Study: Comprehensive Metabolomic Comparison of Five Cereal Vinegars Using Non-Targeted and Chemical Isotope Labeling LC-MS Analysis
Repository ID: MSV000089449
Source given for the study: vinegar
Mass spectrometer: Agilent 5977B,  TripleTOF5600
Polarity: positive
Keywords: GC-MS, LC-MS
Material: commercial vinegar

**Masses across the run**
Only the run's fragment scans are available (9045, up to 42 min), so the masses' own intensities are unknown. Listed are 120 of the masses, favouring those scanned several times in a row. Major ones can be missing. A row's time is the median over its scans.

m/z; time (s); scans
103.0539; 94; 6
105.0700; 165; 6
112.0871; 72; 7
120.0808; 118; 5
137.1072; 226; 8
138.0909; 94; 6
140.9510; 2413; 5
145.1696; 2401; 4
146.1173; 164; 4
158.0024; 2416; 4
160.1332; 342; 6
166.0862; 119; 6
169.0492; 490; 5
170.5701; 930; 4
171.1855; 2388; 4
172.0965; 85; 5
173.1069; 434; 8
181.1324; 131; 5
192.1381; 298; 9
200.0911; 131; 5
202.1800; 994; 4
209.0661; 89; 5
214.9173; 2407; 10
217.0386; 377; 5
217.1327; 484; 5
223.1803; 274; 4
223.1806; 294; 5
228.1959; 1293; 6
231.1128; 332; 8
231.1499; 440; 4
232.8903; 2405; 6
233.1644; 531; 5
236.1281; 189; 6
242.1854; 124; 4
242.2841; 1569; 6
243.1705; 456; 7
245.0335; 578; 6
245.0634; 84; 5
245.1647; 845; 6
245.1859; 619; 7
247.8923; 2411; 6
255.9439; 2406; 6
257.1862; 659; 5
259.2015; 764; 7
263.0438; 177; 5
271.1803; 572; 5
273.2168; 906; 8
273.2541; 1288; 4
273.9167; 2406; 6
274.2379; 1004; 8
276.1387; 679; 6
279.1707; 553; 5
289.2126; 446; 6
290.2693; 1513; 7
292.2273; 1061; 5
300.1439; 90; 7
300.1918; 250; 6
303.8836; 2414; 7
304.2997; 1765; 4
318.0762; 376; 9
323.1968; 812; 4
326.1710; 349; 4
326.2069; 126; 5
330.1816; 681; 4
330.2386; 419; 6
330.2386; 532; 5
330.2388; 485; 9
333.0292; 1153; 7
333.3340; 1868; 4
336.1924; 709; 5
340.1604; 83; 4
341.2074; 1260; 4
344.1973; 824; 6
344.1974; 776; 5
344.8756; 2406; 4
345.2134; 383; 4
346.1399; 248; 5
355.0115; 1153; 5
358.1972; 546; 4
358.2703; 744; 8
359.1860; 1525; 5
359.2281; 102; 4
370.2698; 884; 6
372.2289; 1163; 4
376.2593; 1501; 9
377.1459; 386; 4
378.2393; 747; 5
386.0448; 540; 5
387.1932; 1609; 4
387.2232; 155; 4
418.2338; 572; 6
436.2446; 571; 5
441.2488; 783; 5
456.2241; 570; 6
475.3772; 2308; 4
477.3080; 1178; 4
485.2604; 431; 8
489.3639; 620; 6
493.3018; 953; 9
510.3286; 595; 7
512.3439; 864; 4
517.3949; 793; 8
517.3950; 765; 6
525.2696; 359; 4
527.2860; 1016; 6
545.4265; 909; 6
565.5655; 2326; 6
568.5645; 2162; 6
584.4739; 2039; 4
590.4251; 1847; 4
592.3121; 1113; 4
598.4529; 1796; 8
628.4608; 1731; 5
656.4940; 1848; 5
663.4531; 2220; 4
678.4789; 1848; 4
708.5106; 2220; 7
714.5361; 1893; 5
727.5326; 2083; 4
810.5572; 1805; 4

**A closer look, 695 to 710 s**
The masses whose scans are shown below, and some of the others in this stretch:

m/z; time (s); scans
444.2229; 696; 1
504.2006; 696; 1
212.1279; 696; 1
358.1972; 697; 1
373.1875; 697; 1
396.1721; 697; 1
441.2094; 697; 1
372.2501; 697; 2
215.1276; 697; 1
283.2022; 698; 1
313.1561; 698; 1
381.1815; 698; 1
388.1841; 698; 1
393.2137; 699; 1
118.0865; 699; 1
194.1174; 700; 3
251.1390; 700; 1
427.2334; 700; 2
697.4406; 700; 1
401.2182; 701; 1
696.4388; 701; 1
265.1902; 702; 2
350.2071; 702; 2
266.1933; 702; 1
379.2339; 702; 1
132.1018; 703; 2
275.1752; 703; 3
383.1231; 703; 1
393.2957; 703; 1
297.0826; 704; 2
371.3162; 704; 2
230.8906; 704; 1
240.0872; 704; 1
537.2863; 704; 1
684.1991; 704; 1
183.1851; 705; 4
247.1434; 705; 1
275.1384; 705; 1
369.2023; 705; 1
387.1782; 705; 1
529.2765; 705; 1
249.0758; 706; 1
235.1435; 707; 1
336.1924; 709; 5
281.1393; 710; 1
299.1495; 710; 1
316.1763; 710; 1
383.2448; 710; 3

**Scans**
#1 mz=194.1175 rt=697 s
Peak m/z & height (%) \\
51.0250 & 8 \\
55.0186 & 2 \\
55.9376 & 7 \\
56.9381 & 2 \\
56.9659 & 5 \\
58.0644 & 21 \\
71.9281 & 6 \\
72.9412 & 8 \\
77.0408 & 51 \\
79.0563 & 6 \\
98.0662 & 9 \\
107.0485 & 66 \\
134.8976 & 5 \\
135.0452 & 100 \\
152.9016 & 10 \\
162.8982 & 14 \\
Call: Best ion formula, uncertain: C11H16NO2+. Another ion of the same compound would help confirm this. (p = 0.89).
Peak formulas, by exact mass:
- m/z 135.0452 C8H7O2+
- m/z 107.0485 C7H7O+
- m/z 58.0644 C3H8N+

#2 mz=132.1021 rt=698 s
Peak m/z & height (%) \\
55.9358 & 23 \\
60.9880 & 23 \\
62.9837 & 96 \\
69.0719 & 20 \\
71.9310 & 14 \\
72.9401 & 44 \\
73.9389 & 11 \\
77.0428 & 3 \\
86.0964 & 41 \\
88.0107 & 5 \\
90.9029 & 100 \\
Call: Ion formula C6H14NO2+; adduct and structure open. Much of the strong signal is not assigned to this ion.

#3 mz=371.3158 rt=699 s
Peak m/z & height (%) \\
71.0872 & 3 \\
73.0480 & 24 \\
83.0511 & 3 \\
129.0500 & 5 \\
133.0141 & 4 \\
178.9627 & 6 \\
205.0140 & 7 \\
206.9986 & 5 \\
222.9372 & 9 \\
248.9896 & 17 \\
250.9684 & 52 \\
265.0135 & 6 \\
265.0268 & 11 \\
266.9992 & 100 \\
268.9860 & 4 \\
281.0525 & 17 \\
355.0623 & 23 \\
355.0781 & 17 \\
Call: Likely siloxane background ion. (p = 0.95)

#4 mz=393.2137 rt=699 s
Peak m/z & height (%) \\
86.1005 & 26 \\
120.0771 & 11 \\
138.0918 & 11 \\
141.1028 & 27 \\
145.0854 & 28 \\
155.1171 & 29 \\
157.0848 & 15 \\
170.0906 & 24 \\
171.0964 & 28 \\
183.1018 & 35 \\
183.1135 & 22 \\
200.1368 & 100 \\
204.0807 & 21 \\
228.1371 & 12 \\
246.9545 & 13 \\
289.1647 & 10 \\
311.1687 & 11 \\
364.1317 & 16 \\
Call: Best ion formula, uncertain: C19H29N4O5+. A better scan would help confirm this. (p = 0.81).
Possible structures for C19H28N4O5 [M+H]+ (probability):
- 0.08 Gln-Val-Phe, CC(C)C(NC(=O)C(N)CCC(N)=O)C(=O)NC(Cc1ccccc1)C(=O)O
- 0.05 Asn-Leu-Phe, CC(C)CC(NC(=O)C(N)CC(N)=O)C(=O)NC(Cc1ccccc1)C(=O)O
- 0.05 Asn-Ile-Phe, CCC(C)C(NC(=O)C(N)CC(N)=O)C(=O)NC(Cc1ccccc1)C(=O)O
- 0.04 Leu-Asn-Phe, CC(C)CC(N)C(=O)NC(CC(N)=O)C(=O)NC(Cc1ccccc1)C(=O)O
- 0.78 not listed
Peak formulas, by exact mass:
- m/z 289.1647 C15H21N4O2+
- m/z 204.0807 C15H10N+
- m/z 183.1135 C9H15N2O2+
- m/z 183.1018 C10H15O3+
- m/z 155.1171 C8H15N2O+
- m/z 145.0854 C7H13O3+
- m/z 141.1028 C7H13N2O+
- m/z 138.0918 C8H12NO+
- m/z 120.0771 C3H10N3O2+

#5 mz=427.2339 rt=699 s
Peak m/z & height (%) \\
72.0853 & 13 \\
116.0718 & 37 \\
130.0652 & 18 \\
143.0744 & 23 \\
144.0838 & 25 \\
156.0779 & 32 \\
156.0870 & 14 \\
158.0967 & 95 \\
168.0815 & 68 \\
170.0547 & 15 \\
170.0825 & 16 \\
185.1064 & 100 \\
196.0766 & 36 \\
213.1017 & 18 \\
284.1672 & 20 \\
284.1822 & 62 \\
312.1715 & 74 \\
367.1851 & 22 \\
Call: Best ion formula, uncertain: C23H31N4O4+. (p = 0.51).
Peak formulas, by exact mass:
- m/z 312.1715 C18H22N3O2+
- m/z 213.1017 C13H13N2O+
- m/z 196.0766 C13H10NO+
- m/z 185.1064 C12H13N2+
- m/z 170.0825 C8H12NO3+
- m/z 168.0815 C12H10N+
- m/z 158.0967 C11H12N+
- m/z 156.0779 C6H10N3O2+
- m/z 130.0652 C9H8N+
- m/z 116.0718 C5H10NO2+

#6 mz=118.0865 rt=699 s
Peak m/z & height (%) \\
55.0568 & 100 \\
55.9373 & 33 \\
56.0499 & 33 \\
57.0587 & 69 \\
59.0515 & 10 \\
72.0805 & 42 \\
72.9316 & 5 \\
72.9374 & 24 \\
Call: Ion formula C5H12NO2+; adduct and structure open. Much of the strong signal is not assigned to this ion.

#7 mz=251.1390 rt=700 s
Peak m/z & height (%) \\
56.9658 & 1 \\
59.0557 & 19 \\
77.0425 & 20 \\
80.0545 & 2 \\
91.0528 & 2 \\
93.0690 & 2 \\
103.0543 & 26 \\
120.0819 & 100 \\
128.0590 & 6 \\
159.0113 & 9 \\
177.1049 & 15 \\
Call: Ion C13H19N2O3+, likely [M+H]+ of C13H18N2O3; structure open. (p = 0.87).
Possible structures for C13H18N2O3 [M+H]+ (probability):
- 0.14 COC(=O)C(Cc1ccccc1)NC(=O)C(C)N
- 0.05 COC(=O)C(C)NC(=O)C(N)Cc1ccccc1
- 0.81 not listed
Peak formulas, by exact mass:
- m/z 120.0819 C8H10N+
- m/z 103.0543 C8H7+

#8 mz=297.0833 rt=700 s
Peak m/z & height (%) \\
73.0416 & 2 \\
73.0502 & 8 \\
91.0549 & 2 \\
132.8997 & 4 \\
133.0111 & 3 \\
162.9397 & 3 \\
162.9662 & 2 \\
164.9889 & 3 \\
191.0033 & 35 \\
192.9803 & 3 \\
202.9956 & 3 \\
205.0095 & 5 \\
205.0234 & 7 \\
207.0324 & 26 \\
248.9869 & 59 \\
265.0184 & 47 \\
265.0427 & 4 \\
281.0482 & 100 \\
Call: Likely siloxane background ion. (p = 0.95)

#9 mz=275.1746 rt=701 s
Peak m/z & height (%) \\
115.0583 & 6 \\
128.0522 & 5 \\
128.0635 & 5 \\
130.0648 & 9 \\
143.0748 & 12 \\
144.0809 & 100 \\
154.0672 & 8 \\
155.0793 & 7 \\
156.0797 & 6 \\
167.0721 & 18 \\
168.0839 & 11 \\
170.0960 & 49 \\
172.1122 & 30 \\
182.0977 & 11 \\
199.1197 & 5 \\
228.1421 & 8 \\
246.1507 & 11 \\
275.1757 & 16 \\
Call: Ion C16H23N2O2+, likely [M+H]+ of C16H22N2O2; structure open. (p = 0.71).
Peak formulas, by exact mass:
- m/z 275.1757 C16H23N2O2+ (precursor)
- m/z 246.1507 C15H20NO2+
- m/z 182.0977 C13H12N+
- m/z 172.1122 C12H14N+
- m/z 170.0960 C12H12N+
- m/z 144.0809 C10H10N+
- m/z 130.0648 C9H8N+

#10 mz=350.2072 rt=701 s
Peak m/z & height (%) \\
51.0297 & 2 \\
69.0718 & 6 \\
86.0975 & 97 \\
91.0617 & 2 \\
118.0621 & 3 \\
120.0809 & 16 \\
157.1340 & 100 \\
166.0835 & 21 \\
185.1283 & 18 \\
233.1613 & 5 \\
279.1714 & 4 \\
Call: [M+H]+ of C18H27N3O4; a weak lead is Ile-Ala-Phe, CCC(C)C(N)C(=O)NC(C)C(=O)NC(Cc1ccccc1)C(=O)O or something close to it. (p = 0.53). Likely class: Polypeptides.
Possible structures for C18H27N3O4 [M+H]+ (probability):
- 0.48 Ile-Ala-Phe, CCC(C)C(N)C(=O)NC(C)C(=O)NC(Cc1ccccc1)C(=O)O
- 0.06 Leu-Ala-Phe, CC(C)CC(N)C(=O)NC(C)C(=O)NC(Cc1ccccc1)C(=O)O
- 0.46 not listed
Peak formulas, by exact mass:
- m/z 185.1283 C9H17N2O2+
- m/z 166.0835 C4H12N3O4+
- m/z 157.1340 C8H17N2O+
- m/z 120.0809 C8H10N+
- m/z 86.0975 C5H12N+

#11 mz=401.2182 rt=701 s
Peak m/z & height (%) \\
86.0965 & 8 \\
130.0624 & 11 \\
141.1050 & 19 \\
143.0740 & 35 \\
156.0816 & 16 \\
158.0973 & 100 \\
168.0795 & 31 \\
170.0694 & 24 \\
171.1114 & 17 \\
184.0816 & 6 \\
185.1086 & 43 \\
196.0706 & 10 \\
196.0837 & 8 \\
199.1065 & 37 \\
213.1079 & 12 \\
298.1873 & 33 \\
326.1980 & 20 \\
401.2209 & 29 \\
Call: Small ions: 158.0973 C11H12N+, 156.0816 C11H10N+, 86.0965 C5H12N+.

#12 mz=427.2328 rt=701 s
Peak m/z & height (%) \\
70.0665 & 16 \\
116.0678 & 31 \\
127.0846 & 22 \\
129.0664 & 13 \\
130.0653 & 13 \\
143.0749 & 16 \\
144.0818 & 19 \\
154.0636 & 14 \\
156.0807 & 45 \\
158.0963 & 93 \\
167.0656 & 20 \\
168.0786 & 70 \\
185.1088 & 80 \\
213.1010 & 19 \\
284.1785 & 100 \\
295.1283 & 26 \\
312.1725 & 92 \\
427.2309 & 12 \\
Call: Best ion formula, uncertain: C23H31N4O4+. (p = 0.51).
Peak formulas, by exact mass:
- m/z 427.2309 C23H31N4O4+ (precursor)
- m/z 284.1785 C19H24O2+•
- m/z 213.1010 C10H15NO4+•
- m/z 185.1088 C12H13N2+
- m/z 168.0786 C9H12O3+•
- m/z 158.0963 C11H12N+
- m/z 156.0807 C11H10N+
- m/z 154.0636 C8H10O3+•
- m/z 144.0818 C10H10N+
- m/z 130.0653 C9H8N+
- m/z 129.0664 C5H9N2O2+

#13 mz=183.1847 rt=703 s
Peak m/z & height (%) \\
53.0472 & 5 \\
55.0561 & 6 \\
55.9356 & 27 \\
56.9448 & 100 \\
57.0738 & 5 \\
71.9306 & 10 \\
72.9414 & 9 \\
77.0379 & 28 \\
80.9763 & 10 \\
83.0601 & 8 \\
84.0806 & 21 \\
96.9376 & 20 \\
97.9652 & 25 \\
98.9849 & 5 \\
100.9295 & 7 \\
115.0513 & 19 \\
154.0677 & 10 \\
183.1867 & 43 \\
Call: Small ions: 84.0806 C5H10N+, 83.0601 C4H7N2+. Commonly read as 84.0806 (lysine or pipecolate immonium), though other structures fit.

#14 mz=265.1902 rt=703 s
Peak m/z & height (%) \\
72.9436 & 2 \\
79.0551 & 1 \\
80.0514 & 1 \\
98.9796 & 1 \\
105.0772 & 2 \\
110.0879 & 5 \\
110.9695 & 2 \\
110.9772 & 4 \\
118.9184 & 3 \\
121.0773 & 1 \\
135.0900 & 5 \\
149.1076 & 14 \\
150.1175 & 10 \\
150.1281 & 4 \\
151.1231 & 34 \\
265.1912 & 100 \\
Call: Ranked ion formulas (unconfirmed): C15H25N2O2+, score 0.31. Small ions: 151.1231 C9H15N2+, 150.1281 C10H16N+, 149.1076 C9H13N2+.

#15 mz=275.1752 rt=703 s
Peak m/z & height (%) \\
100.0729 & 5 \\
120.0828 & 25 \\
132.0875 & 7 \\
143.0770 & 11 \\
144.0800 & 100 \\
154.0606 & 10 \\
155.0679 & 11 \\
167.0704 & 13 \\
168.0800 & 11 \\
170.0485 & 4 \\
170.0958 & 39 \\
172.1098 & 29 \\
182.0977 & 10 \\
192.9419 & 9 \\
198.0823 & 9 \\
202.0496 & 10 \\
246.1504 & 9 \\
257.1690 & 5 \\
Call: Ranked ion formulas (unconfirmed): C16H23N2O2+, score 0.26.

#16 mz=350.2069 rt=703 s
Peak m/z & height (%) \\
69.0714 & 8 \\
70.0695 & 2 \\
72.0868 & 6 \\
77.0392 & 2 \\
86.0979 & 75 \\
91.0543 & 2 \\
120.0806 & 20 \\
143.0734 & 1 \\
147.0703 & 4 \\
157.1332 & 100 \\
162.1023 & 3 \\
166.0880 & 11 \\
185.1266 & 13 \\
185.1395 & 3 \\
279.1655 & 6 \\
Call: Best ion formula, uncertain: C18H28N3O4+. This spectrum alone may not be enough to confirm it. (p = 0.56).
Peak formulas, by exact mass:
- m/z 157.1332 C8H17N2O+
- m/z 120.0806 C8H10N+

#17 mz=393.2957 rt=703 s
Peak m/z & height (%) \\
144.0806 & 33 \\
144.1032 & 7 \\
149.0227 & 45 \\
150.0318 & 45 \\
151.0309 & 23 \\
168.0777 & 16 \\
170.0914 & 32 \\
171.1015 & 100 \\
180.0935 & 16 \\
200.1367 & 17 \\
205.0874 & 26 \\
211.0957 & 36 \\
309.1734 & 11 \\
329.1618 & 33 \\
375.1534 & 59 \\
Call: Small ions: 144.1032 C7H14NO2+, 144.0806 C10H10N+.

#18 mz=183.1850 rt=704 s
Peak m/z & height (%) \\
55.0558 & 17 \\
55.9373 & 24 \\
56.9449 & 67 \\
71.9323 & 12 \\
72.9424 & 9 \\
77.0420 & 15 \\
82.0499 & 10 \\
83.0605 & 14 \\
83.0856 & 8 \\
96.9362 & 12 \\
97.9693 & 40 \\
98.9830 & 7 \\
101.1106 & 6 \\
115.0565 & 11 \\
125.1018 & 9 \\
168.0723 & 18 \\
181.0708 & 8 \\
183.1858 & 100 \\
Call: Best ion formula, uncertain: C11H23N2+. This spectrum alone may not be enough to confirm it. Much of the strong signal is not assigned to this ion.

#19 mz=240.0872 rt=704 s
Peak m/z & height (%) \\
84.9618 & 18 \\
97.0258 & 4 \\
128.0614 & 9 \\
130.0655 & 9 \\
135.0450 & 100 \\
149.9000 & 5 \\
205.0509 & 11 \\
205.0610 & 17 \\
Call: Ranked ion formulas (unconfirmed): C11H14NO5+, score 0.66. Top candidate: [M+H]+ of C11H13NO5. Assuming C11H14NO5+: assigned ions: 205.0509 C11H9O4+, 135.0450 C8H7O2+, 130.0655 C9H8N+. Precursor loses H2O + NH3 to 205.0509.

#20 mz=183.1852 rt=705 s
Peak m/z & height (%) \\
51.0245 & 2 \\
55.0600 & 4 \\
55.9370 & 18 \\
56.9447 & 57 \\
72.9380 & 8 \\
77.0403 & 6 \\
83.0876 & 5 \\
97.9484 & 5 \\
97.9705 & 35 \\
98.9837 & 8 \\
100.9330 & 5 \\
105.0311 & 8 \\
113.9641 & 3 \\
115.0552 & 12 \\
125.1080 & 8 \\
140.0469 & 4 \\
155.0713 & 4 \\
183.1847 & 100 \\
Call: Small ions: 125.1080 C7H13N2+.

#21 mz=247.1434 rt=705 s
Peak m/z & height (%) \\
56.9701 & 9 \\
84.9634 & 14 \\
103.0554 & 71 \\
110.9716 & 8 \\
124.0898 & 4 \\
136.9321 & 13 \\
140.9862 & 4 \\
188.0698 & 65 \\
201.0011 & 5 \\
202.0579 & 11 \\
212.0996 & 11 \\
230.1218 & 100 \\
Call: Best ion formula, uncertain: C14H19N2O2+. Much of the strong signal is not assigned to this ion.

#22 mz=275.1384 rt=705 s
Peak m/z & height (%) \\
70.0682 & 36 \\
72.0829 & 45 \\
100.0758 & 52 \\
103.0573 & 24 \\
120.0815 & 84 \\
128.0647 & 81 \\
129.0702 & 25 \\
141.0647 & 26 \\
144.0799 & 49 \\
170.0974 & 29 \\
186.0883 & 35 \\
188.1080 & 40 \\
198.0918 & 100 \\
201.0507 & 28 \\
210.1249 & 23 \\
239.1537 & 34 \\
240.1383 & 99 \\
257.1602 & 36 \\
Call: Ion C15H19N2O3+, likely [M+H]+ of C15H18N2O3; structure open.

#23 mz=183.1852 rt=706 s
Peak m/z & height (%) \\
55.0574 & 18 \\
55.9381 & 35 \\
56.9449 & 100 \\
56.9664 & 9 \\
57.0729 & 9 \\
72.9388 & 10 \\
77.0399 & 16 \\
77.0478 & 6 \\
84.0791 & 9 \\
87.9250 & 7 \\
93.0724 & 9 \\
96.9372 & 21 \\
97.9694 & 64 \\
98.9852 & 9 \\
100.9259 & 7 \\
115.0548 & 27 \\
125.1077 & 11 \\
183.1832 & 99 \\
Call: Small ions: 125.1077 C7H13N2+.

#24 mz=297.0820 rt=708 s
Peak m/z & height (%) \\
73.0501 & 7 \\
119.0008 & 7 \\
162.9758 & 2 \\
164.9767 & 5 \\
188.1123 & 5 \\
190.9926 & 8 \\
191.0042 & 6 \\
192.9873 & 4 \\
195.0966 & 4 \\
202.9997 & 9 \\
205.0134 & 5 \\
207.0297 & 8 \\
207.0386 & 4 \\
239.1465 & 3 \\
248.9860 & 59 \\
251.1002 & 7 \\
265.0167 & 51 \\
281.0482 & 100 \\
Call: Likely siloxane background ion. (p = 0.95)

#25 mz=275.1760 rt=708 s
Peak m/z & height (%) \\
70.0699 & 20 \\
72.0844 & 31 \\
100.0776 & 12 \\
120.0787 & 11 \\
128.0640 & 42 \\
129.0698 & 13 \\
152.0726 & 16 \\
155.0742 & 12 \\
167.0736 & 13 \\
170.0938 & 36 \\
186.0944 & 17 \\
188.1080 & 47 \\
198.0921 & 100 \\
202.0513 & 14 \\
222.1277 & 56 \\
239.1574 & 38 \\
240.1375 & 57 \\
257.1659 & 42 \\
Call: Best ion formula, uncertain: C16H23N2O2+. A better scan would help confirm this. (p = 0.83).
Peak formulas, by exact mass:
- m/z 257.1659 C16H21N2O+
- m/z 240.1375 C16H18NO+
- m/z 222.1277 C16H16N+
- m/z 198.0921 C13H12NO+
- m/z 188.1080 C12H14NO+
- m/z 155.0742 C11H9N+•

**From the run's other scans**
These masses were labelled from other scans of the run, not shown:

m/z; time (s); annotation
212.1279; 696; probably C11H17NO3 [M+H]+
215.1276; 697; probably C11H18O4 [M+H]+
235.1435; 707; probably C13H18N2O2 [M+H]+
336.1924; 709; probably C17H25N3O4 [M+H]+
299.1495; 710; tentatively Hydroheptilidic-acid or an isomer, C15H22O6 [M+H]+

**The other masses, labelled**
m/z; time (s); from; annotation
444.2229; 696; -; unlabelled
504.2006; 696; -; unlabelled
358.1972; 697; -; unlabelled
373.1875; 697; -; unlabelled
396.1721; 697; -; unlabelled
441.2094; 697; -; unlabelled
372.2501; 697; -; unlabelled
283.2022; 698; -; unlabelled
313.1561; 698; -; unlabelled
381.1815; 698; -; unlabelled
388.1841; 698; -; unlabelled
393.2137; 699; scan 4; tentatively C19H29N4O5+
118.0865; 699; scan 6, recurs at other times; probably C5H12NO2+ (the spectrum may be mixed) (perhaps background, or a peak's tail)
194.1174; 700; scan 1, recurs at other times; tentatively C11H16NO2+ (perhaps background, or a peak's tail)
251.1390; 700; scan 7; probably C13H18N2O3 [M+H]+
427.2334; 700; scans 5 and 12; tentatively C23H31N4O4+
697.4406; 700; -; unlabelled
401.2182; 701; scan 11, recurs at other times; unlabelled (perhaps background, or a peak's tail)
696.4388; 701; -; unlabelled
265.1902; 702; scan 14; unlabelled
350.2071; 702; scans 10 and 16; tentatively Ile-Ala-Phe or an isomer, C18H27N3O4 [M+H]+
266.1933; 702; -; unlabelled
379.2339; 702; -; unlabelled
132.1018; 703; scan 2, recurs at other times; probably C6H14NO2+ (the spectrum may be mixed) (perhaps background, or a peak's tail)
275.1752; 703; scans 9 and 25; probably C16H22N2O2 [M+H]+
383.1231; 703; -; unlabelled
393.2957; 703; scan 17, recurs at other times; unlabelled (perhaps background, or a peak's tail)
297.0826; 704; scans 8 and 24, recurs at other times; probably a siloxane background ion (perhaps background, or a peak's tail)
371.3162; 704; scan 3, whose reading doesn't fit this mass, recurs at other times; unlabelled (perhaps background, or a peak's tail)
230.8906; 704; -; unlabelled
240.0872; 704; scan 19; unlabelled
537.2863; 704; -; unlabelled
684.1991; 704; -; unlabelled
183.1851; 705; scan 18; tentatively C11H23N2+ (the spectrum may be mixed)
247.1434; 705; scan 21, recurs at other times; tentatively C14H19N2O2+ (the spectrum may be mixed) (perhaps background, or a peak's tail)
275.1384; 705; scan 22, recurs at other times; probably C15H18N2O3 [M+H]+ (perhaps background, or a peak's tail)
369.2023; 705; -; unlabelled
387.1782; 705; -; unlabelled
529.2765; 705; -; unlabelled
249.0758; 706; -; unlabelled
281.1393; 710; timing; probably [M+H-H2O]+ of the molecule that gives 299.1495 (tentatively Hydroheptilidic-acid or an isomer)
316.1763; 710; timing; probably [M+NH4]+ of the molecule that gives 299.1495 (tentatively Hydroheptilidic-acid or an isomer)
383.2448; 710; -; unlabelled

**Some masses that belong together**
- At 710 s, 3 masses probably come from one molecule, tentatively Hydroheptilidic-acid or an isomer (C15H22O6): 299.1495 [M+H]+, 316.1763 [M+NH4]+ and 281.1393 [M+H-H2O]+.